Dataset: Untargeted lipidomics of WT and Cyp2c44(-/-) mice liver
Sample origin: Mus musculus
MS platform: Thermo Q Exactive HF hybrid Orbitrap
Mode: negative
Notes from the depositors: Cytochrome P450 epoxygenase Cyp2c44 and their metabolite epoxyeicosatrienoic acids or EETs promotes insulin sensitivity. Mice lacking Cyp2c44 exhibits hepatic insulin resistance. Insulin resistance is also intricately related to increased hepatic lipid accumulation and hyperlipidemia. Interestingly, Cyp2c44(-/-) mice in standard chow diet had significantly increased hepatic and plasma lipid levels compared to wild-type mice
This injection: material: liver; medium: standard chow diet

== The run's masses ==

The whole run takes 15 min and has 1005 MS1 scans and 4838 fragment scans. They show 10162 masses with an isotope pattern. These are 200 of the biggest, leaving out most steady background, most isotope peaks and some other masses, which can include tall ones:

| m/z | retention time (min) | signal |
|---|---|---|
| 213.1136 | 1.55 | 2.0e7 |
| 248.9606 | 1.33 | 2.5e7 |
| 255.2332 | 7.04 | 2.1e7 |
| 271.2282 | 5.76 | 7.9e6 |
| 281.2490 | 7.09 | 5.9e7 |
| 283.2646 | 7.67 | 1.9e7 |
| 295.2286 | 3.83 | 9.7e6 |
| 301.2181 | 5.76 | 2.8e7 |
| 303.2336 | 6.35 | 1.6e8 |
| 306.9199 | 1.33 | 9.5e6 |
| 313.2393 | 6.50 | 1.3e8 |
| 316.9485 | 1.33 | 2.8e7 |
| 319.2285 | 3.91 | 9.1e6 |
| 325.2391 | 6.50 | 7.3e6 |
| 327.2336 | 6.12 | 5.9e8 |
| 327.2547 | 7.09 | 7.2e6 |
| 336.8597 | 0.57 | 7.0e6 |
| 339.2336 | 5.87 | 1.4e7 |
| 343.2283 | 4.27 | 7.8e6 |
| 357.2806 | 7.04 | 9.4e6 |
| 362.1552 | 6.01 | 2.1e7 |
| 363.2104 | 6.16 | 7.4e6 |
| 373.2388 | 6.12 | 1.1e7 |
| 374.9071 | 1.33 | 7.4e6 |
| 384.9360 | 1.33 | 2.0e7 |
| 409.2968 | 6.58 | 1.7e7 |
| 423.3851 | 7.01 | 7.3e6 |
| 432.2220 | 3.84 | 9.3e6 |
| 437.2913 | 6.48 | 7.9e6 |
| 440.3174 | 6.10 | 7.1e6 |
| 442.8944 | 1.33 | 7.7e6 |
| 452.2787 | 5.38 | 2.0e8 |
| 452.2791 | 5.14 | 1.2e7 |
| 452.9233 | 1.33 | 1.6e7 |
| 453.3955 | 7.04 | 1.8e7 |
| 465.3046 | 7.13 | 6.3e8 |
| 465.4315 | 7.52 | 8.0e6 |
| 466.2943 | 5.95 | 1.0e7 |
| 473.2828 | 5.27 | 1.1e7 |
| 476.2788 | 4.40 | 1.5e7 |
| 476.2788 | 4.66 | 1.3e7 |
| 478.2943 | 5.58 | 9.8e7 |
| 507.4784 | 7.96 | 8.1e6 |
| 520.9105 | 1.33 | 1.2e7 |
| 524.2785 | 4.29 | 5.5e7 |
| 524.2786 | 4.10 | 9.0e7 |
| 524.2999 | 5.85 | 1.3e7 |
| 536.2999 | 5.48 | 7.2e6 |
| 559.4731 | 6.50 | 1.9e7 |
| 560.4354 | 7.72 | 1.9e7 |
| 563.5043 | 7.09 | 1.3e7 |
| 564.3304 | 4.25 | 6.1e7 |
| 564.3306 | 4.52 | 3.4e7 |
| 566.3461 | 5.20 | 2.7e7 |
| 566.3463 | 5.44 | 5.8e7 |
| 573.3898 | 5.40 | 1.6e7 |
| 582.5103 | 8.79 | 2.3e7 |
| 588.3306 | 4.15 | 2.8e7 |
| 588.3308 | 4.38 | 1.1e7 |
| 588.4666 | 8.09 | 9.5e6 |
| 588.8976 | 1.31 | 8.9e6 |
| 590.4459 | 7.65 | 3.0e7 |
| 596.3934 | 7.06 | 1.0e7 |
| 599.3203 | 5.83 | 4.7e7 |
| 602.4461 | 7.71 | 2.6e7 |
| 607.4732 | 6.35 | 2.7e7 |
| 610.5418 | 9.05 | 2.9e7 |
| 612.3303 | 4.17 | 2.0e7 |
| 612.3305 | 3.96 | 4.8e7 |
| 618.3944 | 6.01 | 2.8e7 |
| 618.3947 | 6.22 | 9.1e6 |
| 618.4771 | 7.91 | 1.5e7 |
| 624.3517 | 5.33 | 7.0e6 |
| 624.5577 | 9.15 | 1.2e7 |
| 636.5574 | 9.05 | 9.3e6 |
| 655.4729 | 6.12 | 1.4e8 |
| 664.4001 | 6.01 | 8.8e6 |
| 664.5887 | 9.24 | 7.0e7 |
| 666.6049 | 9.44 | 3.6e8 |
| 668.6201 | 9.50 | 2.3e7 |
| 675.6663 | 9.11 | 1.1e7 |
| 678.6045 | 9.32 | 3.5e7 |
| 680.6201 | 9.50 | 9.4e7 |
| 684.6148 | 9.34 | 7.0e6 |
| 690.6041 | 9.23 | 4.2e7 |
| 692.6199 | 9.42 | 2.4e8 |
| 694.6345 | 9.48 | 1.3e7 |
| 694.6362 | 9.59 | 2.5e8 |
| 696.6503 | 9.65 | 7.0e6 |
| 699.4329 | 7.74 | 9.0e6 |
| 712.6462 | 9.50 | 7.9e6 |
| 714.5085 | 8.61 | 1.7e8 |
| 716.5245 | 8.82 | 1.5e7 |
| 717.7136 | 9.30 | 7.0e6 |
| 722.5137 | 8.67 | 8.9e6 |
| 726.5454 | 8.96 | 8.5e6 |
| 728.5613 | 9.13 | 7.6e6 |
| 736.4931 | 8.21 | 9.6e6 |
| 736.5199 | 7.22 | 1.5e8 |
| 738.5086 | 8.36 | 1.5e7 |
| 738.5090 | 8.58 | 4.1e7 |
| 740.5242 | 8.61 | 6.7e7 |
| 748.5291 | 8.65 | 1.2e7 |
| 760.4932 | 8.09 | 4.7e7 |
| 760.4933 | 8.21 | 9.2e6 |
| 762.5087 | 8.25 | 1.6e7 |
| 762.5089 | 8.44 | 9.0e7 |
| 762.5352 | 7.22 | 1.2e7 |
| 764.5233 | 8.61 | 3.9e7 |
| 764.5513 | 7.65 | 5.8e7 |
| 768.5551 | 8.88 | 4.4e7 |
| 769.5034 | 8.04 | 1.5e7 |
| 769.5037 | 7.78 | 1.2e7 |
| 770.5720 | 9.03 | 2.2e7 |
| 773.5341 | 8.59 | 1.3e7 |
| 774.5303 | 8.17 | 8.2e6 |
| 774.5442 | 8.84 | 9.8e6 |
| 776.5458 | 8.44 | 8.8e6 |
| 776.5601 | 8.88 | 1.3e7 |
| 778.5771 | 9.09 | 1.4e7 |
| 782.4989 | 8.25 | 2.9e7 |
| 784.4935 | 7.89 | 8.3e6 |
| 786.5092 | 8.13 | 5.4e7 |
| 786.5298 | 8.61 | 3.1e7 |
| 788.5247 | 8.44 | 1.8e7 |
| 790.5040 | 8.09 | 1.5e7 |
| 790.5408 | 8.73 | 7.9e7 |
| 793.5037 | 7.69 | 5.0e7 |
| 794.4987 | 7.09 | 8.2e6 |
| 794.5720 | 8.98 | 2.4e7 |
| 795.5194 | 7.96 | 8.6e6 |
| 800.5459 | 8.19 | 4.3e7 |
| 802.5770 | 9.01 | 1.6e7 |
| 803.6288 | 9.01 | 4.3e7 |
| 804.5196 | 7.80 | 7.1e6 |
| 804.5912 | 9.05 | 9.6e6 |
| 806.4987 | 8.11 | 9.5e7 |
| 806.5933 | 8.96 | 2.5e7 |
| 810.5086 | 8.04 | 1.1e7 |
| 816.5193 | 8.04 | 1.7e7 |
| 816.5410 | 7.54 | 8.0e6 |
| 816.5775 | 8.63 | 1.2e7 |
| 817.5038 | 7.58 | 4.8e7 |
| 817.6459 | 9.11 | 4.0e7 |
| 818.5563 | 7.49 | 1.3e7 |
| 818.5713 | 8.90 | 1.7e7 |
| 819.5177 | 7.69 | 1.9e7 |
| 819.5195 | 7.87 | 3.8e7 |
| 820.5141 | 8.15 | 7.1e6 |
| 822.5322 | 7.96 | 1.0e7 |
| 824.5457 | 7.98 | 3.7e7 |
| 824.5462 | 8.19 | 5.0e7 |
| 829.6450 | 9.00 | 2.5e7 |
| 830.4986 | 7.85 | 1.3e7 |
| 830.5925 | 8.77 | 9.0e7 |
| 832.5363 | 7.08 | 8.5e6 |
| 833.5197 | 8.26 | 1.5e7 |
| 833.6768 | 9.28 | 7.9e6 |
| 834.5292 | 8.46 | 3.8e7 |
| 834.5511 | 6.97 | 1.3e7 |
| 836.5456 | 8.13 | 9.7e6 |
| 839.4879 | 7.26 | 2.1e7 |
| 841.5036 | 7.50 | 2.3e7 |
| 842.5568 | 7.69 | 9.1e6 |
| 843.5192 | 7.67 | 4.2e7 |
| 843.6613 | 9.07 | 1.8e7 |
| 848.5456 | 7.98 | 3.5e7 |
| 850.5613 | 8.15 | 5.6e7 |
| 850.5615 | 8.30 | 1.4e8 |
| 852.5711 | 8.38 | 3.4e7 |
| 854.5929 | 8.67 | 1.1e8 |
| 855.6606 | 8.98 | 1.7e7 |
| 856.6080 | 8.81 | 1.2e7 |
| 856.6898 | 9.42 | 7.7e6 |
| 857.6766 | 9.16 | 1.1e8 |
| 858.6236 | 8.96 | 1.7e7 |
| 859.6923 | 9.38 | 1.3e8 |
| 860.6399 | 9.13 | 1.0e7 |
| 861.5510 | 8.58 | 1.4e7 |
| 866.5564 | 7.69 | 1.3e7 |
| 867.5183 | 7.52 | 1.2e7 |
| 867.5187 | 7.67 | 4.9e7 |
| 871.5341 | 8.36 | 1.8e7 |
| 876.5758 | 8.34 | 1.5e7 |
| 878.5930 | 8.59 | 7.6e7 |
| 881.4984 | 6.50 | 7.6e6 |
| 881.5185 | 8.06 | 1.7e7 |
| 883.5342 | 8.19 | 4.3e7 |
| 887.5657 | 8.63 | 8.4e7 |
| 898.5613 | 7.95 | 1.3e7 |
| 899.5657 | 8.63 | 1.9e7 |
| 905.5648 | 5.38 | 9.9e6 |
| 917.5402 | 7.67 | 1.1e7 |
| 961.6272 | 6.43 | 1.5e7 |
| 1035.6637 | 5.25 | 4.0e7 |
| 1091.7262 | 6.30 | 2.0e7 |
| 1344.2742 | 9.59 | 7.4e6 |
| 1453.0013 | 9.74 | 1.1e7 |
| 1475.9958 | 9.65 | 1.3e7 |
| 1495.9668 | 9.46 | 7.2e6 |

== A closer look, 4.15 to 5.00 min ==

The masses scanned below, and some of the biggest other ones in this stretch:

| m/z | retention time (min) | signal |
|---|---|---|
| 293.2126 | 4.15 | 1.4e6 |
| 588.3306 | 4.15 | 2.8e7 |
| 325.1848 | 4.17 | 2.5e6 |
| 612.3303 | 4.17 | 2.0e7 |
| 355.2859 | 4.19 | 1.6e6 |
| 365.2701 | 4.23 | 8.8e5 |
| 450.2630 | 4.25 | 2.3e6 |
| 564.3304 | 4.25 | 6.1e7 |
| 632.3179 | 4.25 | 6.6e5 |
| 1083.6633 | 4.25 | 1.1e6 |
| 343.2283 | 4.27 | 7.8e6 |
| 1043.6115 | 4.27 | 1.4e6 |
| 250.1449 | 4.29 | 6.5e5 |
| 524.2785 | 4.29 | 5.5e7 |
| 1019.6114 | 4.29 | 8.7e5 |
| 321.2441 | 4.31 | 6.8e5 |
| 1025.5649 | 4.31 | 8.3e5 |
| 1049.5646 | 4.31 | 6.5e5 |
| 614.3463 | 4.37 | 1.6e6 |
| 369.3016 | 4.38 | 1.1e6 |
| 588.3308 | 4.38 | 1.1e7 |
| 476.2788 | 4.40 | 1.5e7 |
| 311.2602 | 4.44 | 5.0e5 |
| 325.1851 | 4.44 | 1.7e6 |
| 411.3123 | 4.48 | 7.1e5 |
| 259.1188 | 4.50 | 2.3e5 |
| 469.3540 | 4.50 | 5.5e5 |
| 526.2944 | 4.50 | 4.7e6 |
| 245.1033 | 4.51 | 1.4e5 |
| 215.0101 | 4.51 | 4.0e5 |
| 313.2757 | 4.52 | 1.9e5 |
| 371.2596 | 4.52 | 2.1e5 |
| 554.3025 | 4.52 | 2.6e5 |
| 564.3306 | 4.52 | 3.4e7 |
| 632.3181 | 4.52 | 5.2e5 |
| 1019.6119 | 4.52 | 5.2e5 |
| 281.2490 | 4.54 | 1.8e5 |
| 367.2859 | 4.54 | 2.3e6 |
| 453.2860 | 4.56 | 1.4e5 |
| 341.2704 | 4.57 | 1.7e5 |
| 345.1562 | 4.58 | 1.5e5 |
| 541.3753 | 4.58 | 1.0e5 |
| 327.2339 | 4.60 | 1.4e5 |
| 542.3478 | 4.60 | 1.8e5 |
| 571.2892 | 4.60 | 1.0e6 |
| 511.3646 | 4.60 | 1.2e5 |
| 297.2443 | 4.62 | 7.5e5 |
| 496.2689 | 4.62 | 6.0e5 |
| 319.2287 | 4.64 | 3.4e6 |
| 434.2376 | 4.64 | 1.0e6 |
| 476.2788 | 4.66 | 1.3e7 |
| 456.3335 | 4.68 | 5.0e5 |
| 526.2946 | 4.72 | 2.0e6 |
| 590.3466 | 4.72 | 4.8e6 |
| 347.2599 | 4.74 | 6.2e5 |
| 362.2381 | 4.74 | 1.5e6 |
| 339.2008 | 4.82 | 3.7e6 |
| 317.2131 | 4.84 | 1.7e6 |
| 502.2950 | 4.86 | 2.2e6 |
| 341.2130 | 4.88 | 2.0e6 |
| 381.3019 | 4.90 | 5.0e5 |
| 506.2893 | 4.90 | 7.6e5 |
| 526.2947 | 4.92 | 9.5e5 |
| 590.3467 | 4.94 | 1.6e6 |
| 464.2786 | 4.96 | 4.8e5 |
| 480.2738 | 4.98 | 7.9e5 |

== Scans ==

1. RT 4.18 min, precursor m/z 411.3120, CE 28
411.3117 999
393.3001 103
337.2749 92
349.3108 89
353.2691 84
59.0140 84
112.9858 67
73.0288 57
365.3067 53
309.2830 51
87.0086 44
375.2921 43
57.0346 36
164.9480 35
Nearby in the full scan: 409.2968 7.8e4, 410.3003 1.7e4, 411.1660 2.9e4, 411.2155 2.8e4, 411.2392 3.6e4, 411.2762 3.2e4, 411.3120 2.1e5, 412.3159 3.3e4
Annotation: The ion is C24H43O5-. Estimated probability 1.00.
Fragment ions:
- m/z 57.0346 C3H5O-
- m/z 59.0140 C2H3O2-
- m/z 73.0288 C3H5O2-
- m/z 87.0086 C3H3O3-
- m/z 337.2749 C21H37O3- (loss of C3H6O2)
- m/z 349.3108 C23H41O2- (loss of CH2O3)
- m/z 353.2691 C21H37O4- (loss of C3H6O)
- m/z 365.3067 C23H41O3- (loss of CH2O2)
- m/z 375.2921 C24H39O3- (loss of 2 H2O)
- m/z 393.3001 C24H41O4- (loss of H2O)
- m/z 411.3117 precursor

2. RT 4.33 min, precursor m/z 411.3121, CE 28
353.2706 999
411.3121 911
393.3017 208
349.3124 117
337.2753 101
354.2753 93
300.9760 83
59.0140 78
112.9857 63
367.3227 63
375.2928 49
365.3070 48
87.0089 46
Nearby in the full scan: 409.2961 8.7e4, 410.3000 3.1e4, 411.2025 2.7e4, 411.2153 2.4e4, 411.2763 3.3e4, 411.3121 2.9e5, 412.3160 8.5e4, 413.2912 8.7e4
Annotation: The ion is C24H43O5-. Estimated probability 1.00.
Fragment ions:
- m/z 59.0140 C2H3O2-
- m/z 87.0089 C3H3O3-
- m/z 337.2753 C21H37O3- (loss of C3H6O2)
- m/z 349.3124 C23H41O2- (loss of CH2O3)
- m/z 353.2706 C21H37O4- (loss of C3H6O)
- m/z 365.3070 C23H41O3- (loss of CH2O2)
- m/z 367.3227 C23H43O3- (loss of CO2)
- m/z 393.3017 C24H41O4- (loss of H2O)
- m/z 411.3121 precursor

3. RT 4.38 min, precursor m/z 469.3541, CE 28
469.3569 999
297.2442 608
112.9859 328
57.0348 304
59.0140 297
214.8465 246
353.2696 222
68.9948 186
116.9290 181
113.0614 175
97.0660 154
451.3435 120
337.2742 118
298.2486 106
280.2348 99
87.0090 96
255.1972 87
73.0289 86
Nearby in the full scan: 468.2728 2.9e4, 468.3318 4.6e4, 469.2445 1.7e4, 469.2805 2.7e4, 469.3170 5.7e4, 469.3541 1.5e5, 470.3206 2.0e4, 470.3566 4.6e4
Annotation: Ion C27H49O6-, likely [M-H]- of C27H50O6; structure open. Estimated probability 0.92.
Fragment ions:
- m/z 57.0348 C3H5O-
- m/z 59.0140 C2H3O2-
- m/z 73.0289 C3H5O2-
- m/z 87.0090 C3H3O3-
- m/z 97.0660 C6H9O-
- m/z 113.0614 C6H9O2-
- m/z 255.1972 C15H27O3-
- m/z 297.2442 C18H33O3-
- m/z 337.2742 C21H37O3-
- m/z 353.2696 C21H37O4-
- m/z 451.3435 C27H47O5- (loss of H2O)
- m/z 469.3569 precursor

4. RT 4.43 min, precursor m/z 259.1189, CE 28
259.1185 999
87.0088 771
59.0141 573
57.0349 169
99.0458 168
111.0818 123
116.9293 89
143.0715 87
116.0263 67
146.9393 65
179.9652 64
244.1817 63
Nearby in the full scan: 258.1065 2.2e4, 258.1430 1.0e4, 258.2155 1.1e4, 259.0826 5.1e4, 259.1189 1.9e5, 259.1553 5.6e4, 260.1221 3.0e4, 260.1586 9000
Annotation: The ion is C12H19O6-. Estimated probability 1.00.
Fragment ions:
- m/z 57.0349 C3H5O-
- m/z 59.0141 C2H3O2-
- m/z 87.0088 C3H3O3-
- m/z 99.0458 C5H7O2-
- m/z 111.0818 C7H11O-
- m/z 143.0715 C7H11O3-
- m/z 259.1185 precursor

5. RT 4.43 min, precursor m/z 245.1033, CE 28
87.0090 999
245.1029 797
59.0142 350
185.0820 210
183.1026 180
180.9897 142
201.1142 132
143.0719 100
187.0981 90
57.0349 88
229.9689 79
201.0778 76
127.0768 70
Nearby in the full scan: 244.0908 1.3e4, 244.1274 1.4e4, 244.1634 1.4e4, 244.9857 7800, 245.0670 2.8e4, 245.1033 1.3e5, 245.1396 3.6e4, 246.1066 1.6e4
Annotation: The ion is C11H17O6-. Estimated probability 1.00.
Fragment ions:
- m/z 57.0349 C3H5O-
- m/z 59.0142 C2H3O2-
- m/z 87.0090 C3H3O3-
- m/z 127.0768 C7H11O2-
- m/z 143.0719 C7H11O3-
- m/z 183.1026 C10H15O3- (loss of CH2O3)
- m/z 185.0820 C9H13O4- (loss of C2H4O2)
- m/z 187.0981 C9H15O4- (loss of C2H2O2)
- m/z 201.0778 C9H13O5- (loss of C2H4O)
- m/z 201.1142 C10H17O4- (loss of CO2)
- m/z 245.1029 precursor

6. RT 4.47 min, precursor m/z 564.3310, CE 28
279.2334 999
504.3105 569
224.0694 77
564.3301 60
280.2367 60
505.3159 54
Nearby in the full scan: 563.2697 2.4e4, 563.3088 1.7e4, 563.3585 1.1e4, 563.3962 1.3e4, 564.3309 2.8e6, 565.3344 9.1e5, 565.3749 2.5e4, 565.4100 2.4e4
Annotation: LPC 18:2, C26H50NO7P, [M+HCOO]-; lysophosphatidylcholine by its class-specific fragments.
Fragment ions:
- m/z 224.0694 C7H15NO5P-
- m/z 279.2334 C18H31O2-
- m/z 504.3105 C25H47NO7P- (loss of C2H4O2)
- m/z 564.3301 precursor

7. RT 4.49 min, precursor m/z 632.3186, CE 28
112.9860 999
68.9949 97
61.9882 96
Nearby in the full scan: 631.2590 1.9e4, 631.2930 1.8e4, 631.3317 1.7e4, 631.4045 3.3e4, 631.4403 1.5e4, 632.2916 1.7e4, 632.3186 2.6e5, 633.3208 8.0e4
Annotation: Comes out with scan 6, and together they fit one molecule, C26H50NO7P, as [M+HCOO]- there and [M+HCOO+HCOONa]- here. That would make the ion C28H52NNaO11P-.
Fragment ions:
- m/z 68.9949 CH2NaO2-
- m/z 112.9860 C2H2NaO4-

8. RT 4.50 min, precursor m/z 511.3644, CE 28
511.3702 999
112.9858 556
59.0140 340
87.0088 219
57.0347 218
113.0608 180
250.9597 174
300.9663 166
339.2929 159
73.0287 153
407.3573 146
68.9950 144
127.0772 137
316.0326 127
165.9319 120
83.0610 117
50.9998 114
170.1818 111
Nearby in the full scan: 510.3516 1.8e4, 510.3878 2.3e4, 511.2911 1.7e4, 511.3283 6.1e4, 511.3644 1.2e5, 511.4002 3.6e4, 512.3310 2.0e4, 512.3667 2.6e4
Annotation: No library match. No confident formula. Small ions: 127.0772 C7H11O2-, 113.0608 C6H9O2-, 87.0088 C3H3O3-, 83.0610 C4H7N2-, 59.0140 C2H3O2-, 57.0347 C3H5O-. The spectrum may be mixed.

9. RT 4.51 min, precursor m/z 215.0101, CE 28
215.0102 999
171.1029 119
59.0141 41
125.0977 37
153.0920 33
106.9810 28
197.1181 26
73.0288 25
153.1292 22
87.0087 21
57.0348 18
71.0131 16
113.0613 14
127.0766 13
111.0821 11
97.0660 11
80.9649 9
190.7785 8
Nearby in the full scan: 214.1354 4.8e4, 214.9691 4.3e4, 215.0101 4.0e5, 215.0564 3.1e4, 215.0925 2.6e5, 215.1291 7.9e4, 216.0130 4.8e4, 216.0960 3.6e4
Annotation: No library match. No confident formula. Small ions: 87.0087 C3H3O3-, 59.0141 C2H3O2-, 57.0348 C3H5O-. The spectrum may be mixed.

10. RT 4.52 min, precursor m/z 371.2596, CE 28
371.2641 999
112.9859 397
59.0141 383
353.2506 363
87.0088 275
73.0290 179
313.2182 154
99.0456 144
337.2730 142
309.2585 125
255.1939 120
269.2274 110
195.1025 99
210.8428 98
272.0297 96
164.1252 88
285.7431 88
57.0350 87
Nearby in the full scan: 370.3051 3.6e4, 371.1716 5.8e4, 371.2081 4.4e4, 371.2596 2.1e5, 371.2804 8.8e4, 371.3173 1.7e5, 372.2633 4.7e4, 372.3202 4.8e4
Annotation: Tentative composition C24H35O3-. Estimated probability 0.75. The spectrum may be mixed.
Fragment ions:
- m/z 57.0350 C3H5O-
- m/z 59.0141 C2H3O2-
- m/z 73.0290 C3H5O2-
- m/z 87.0088 C3H3O3-
- m/z 99.0456 C5H7O2-
- m/z 195.1025 C11H15O3-
- m/z 269.2274 C20H29-
- m/z 309.2585 C23H33- (loss of CH2O3)
- m/z 313.2182 C21H29O2- (loss of C3H6O)
- m/z 371.2641 precursor

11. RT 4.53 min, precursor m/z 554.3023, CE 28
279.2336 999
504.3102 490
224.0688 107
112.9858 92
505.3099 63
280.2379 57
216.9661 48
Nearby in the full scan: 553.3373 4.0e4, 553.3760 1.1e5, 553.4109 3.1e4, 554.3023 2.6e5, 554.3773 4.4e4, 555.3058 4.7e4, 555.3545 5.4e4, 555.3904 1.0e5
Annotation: Comes out with scan 6, and the two masses fit one molecule, C26H50NO7P, as [M+HCOO]- there and [M+Cl]- here. A weak lead: LPC 18:2, C26H50NO7P, [M+Cl]-. Estimated probability 0.69.
Fragment ions:
- m/z 224.0688 C7H15NO5P-
- m/z 279.2336 C18H31O2-

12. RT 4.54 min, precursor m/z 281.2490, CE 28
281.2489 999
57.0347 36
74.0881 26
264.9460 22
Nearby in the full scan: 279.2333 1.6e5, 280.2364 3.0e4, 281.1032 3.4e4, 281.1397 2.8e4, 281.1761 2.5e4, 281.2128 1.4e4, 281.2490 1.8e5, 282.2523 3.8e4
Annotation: The ion is C18H33O2-.

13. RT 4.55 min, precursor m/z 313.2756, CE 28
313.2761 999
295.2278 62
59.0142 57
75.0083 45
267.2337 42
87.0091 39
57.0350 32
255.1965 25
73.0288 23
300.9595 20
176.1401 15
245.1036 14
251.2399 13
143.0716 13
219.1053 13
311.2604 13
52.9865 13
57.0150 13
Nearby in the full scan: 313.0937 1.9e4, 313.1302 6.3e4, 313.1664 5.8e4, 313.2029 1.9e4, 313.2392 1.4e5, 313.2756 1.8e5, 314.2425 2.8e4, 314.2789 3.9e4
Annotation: Tentative composition C19H37O3-. A better scan would help confirm this. Estimated probability 0.73. The spectrum may be mixed.
Fragment ions:
- m/z 57.0350 C3H5O-
- m/z 59.0142 C2H3O2-
- m/z 73.0288 C3H5O2-
- m/z 75.0083 C2H3O3-
- m/z 87.0091 C3H3O3-
- m/z 143.0716 C7H11O3-
- m/z 255.1965 C15H27O3- (loss of C4H10)
- m/z 267.2337 C17H31O2- (loss of C2H6O)
- m/z 313.2761 precursor

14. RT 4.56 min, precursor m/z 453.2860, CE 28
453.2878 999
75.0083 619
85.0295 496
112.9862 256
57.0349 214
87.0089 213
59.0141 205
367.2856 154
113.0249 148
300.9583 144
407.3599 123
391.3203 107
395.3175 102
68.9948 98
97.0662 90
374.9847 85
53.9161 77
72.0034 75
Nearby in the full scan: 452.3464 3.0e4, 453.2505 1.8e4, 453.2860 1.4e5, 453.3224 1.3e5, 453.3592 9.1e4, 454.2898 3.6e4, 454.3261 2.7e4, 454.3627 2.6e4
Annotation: Tentative composition C25H41O7-. Estimated probability 0.85. The spectrum may be mixed.
Fragment ions:
- m/z 57.0349 C3H5O-
- m/z 59.0141 C2H3O2-
- m/z 75.0083 C2H3O3-
- m/z 85.0295 C4H5O2-
- m/z 87.0089 C3H3O3-
- m/z 97.0662 C6H9O-
- m/z 113.0249 C5H5O3-
- m/z 367.2856 C22H39O4- (loss of C3H2O3)
- m/z 453.2878 precursor

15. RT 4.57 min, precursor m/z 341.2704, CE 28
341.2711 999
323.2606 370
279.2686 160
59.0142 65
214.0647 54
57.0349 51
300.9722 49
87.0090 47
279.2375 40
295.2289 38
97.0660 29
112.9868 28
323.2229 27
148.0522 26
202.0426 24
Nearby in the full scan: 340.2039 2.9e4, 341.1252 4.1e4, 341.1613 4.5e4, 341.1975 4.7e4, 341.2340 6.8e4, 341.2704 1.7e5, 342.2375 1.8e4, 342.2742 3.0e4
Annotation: Ion C20H37O4-, likely [M-H]- of C20H38O4; structure open. Estimated probability 0.89. The spectrum may be mixed.
Possible structures for C20H38O4 [M-H]- (probability):
- Eicosanedioic acid, O=C(O)CCCCCCCCCCCCCCCCCCC(=O)O, p=0.34
- 2,6,10,14-tetramethylhexadecanedioic acid, CC(CCCC(C)CCCC(C)C(=O)O)CCCC(C)CC(=O)O, p=0.07
- not listed, p=0.59
Fragment ions:
- m/z 57.0349 C3H5O-
- m/z 59.0142 C2H3O2-
- m/z 87.0090 C3H3O3-
- m/z 97.0660 C6H9O-
- m/z 279.2686 C19H35O- (loss of CH2O3)
- m/z 295.2289 C18H31O3- (loss of C2H6O)
- m/z 323.2606 C20H35O3- (loss of H2O)
- m/z 341.2711 precursor

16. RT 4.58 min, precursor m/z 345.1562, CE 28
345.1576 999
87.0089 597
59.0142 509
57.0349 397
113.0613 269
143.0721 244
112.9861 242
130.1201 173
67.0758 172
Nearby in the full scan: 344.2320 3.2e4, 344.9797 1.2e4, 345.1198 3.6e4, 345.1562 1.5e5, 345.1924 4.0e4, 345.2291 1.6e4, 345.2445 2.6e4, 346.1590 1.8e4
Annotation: Likely magnesium adduct ion: MgC15H28NO4Cl-. Estimated probability 0.52.

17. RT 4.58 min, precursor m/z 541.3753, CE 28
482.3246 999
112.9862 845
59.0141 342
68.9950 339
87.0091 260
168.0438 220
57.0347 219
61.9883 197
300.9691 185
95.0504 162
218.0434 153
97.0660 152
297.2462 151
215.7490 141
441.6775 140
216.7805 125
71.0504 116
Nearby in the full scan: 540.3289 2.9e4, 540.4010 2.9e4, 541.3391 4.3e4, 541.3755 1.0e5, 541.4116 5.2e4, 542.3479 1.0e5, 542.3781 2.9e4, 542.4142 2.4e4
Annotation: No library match. No confident formula. Small ions: 97.0660 C6H9O-, 95.0504 C6H7O-, 87.0091 C3H3O3-, 71.0504 C4H7O-, 59.0141 C2H3O2-, 57.0347 C3H5O-. The spectrum may be mixed.

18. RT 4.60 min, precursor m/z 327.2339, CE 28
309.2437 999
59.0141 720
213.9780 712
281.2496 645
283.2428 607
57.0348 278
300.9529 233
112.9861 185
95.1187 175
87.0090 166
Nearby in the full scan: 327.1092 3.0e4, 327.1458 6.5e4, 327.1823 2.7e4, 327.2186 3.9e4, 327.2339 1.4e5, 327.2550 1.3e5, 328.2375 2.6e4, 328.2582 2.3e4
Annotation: Tentative composition C22H31O2-. The spectrum may be mixed.

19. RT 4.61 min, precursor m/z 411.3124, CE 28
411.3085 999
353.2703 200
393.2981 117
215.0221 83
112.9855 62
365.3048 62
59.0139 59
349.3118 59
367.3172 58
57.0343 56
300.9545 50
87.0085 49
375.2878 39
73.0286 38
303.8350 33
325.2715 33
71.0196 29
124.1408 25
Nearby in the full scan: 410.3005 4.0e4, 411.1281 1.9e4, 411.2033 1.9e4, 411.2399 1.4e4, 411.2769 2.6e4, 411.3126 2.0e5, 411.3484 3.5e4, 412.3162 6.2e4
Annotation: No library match. No confident formula. Small ions: 87.0085 C3H3O3-, 59.0139 C2H3O2-, 57.0343 C3H5O-.

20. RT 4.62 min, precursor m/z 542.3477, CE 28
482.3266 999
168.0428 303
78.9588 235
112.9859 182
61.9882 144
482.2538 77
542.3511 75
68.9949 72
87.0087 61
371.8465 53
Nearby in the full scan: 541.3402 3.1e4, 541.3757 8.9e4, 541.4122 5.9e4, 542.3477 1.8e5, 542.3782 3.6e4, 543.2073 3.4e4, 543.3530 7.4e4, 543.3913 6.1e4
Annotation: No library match. Candidate ion formulas, none certain: C25H53NO9P- 0.63. Assuming C25H53NO9P-: fragment formulas: 482.3266 C23H49NO7P-, 168.0428 C4H11NO4P-, 87.0087 C3H3O3-, 78.9588 O3P-. Losses from the precursor: C2H4O2 to 482.3266.

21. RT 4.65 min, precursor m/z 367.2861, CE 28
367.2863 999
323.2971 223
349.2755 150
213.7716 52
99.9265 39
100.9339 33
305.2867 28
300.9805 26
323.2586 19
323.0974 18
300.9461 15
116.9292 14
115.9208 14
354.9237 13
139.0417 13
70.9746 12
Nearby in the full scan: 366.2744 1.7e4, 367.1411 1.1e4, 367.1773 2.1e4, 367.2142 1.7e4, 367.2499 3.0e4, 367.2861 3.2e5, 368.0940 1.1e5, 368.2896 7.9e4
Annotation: The ion is C22H39O4-. A better scan would help confirm this. Estimated probability 0.92.
Fragment ions:
- m/z 323.2586 C20H35O3- (loss of C2H4O)
- m/z 323.2971 C21H39O2- (loss of CO2)
- m/z 349.2755 C22H37O3- (loss of H2O)
- m/z 367.2863 precursor

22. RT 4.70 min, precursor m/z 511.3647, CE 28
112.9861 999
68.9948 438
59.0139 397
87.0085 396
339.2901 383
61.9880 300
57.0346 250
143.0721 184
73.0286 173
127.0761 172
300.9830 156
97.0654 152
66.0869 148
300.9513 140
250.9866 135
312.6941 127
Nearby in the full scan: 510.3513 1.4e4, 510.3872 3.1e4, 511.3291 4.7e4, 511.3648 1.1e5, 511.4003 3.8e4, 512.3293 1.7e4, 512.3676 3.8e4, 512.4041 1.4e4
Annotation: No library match. No confident formula. Small ions: 143.0721 C7H11O3-, 87.0085 C3H3O3-, 59.0139 C2H3O2-, 57.0346 C3H5O-.

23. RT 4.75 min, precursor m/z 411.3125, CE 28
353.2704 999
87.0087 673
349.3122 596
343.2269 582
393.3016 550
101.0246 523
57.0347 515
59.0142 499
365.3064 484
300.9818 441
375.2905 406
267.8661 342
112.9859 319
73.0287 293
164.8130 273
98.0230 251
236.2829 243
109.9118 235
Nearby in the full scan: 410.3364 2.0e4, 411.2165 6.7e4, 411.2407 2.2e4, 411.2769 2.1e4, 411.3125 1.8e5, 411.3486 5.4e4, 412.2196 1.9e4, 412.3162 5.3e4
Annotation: The ion is C24H43O5-. Estimated probability 0.98.
Fragment ions:
- m/z 57.0347 C3H5O-
- m/z 59.0142 C2H3O2-
- m/z 73.0287 C3H5O2-
- m/z 87.0087 C3H3O3-
- m/z 101.0246 C4H5O3-
- m/z 349.3122 C23H41O2- (loss of CH2O3)
- m/z 353.2704 C21H37O4- (loss of C3H6O)
- m/z 365.3064 C23H41O3- (loss of CH2O2)
- m/z 375.2905 C24H39O3- (loss of 2 H2O)
- m/z 393.3016 C24H41O4- (loss of H2O)

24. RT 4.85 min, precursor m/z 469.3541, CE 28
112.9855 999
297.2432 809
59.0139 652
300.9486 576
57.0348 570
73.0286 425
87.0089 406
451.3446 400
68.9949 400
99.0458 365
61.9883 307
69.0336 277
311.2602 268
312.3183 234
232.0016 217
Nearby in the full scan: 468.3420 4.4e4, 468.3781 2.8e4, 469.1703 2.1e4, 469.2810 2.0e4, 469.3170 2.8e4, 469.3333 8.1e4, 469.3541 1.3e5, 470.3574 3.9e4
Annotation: Tentative composition C27H49O6-. Estimated probability 0.80. The spectrum may be mixed.
Fragment ions:
- m/z 57.0348 C3H5O-
- m/z 59.0139 C2H3O2-
- m/z 73.0286 C3H5O2-
- m/z 87.0089 C3H3O3-
- m/z 99.0458 C5H7O2-
- m/z 297.2432 C18H33O3-
- m/z 311.2602 C19H35O3-
- m/z 451.3446 C27H47O5- (loss of H2O)

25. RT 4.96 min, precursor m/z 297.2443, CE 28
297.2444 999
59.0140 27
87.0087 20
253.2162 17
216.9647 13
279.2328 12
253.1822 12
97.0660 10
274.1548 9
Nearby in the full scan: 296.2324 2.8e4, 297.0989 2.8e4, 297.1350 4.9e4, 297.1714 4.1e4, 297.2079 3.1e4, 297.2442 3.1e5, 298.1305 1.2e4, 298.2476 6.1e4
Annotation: The ion is C18H33O3-. Estimated probability 0.97.
Fragment ions:
- m/z 59.0140 C2H3O2-
- m/z 87.0087 C3H3O3-
- m/z 97.0660 C6H9O-
- m/z 253.1822 C15H25O3- (loss of C3H8)
- m/z 279.2328 C18H31O2- (loss of H2O)
- m/z 297.2444 precursor

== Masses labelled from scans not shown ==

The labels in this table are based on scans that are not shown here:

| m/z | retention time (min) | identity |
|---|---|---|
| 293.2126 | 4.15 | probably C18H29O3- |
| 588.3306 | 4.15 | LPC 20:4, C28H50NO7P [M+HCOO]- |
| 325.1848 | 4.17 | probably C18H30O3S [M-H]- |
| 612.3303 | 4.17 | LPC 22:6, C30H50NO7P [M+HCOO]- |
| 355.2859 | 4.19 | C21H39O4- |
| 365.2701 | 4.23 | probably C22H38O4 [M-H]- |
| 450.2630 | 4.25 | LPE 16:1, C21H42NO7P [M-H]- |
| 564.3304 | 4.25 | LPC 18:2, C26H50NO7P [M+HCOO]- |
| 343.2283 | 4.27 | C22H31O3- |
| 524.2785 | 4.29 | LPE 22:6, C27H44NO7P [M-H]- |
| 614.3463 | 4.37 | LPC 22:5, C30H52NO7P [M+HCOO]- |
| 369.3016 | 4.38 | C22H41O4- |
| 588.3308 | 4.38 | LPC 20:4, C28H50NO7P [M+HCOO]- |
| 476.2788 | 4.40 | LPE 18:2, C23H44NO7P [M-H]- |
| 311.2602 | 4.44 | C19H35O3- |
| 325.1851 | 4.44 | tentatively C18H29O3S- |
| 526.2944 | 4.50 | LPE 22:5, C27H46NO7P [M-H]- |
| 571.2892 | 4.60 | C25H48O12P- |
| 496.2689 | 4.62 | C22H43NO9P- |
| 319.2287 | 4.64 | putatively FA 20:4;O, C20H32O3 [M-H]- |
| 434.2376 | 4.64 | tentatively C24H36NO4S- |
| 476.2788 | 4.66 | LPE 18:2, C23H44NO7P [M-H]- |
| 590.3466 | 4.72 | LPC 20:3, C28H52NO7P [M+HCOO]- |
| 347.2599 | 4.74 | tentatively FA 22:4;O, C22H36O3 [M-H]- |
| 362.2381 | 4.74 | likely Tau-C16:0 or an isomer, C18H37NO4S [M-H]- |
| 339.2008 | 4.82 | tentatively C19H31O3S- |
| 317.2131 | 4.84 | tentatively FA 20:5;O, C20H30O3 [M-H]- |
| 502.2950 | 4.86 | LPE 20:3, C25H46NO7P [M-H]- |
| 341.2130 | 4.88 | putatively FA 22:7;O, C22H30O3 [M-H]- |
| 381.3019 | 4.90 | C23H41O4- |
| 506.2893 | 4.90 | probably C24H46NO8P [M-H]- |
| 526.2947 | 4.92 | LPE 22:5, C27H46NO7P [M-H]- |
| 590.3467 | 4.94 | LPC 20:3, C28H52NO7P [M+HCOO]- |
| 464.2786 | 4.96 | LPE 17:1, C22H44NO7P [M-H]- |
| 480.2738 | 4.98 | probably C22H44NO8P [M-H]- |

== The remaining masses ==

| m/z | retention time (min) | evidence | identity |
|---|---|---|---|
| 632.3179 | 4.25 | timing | probably [M+HCOO+HCOONa]- of the molecule that gives 564.3304 (LPC 18:2) |
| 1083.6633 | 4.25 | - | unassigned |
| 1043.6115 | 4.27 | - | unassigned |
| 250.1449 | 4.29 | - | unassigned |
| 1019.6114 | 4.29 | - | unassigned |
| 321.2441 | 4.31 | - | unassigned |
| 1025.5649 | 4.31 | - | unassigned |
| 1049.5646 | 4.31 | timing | probably [2M-H]- of the molecule that gives 524.2785 (LPE 22:6) |
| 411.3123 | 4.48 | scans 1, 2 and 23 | C24H43O5- |
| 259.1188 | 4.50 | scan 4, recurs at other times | C12H19O6- (perhaps background, or a peak's tail) |
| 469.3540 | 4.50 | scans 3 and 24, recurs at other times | probably C27H50O6 [M-H]- (perhaps background, or a peak's tail) |
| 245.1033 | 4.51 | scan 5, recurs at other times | C11H17O6- (perhaps background, or a peak's tail) |
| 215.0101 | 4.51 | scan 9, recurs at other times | unassigned (perhaps background, or a peak's tail) |
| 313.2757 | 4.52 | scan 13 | tentatively C19H37O3- (the spectrum may be mixed) |
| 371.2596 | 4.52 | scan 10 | tentatively C24H35O3- (the spectrum may be mixed) |
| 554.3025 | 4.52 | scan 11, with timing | probably [M+Cl]- of the molecule that gives 564.3306 (LPC 18:2) |
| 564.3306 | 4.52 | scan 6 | LPC 18:2, C26H50NO7P [M+HCOO]- |
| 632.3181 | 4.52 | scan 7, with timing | probably [M+HCOO+HCOONa]- of the molecule that gives 564.3306 (LPC 18:2) |
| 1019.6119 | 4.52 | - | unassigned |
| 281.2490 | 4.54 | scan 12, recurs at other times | probably C18H33O2- (perhaps background, or a peak's tail) |
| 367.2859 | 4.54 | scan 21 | probably C22H39O4- |
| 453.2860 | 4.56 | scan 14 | tentatively C25H41O7- (the spectrum may be mixed) |
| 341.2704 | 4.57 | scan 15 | probably C20H38O4 [M-H]- (the spectrum may be mixed) |
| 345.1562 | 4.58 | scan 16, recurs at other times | probably a magnesium adduct ion (perhaps background, or a peak's tail) |
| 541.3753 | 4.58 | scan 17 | unassigned |
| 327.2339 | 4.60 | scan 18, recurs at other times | tentatively C22H31O2- (the spectrum may be mixed) (perhaps background, or a peak's tail) |
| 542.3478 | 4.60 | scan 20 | unassigned |
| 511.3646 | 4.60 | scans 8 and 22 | unassigned |
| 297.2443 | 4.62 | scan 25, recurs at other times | C18H33O3- (perhaps background, or a peak's tail) |
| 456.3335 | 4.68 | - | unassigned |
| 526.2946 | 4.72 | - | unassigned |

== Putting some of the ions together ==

- At 4.25 min, 2 masses probably come from one molecule, LPC 18:2 (C26H50NO7P): 564.3304 [M+HCOO]- and 632.3179 [M+HCOO+HCOONa]-.
- At 4.29 min, 2 masses probably come from one molecule, LPE 22:6 (C27H44NO7P): 524.2785 [M-H]- and 1049.5646 [2M-H]-.
- At 4.52 min, 3 masses probably come from one molecule, LPC 18:2 (C26H50NO7P): 564.3306 [M+HCOO]-, 554.3025 [M+Cl]- and 632.3181 [M+HCOO+HCOONa]-.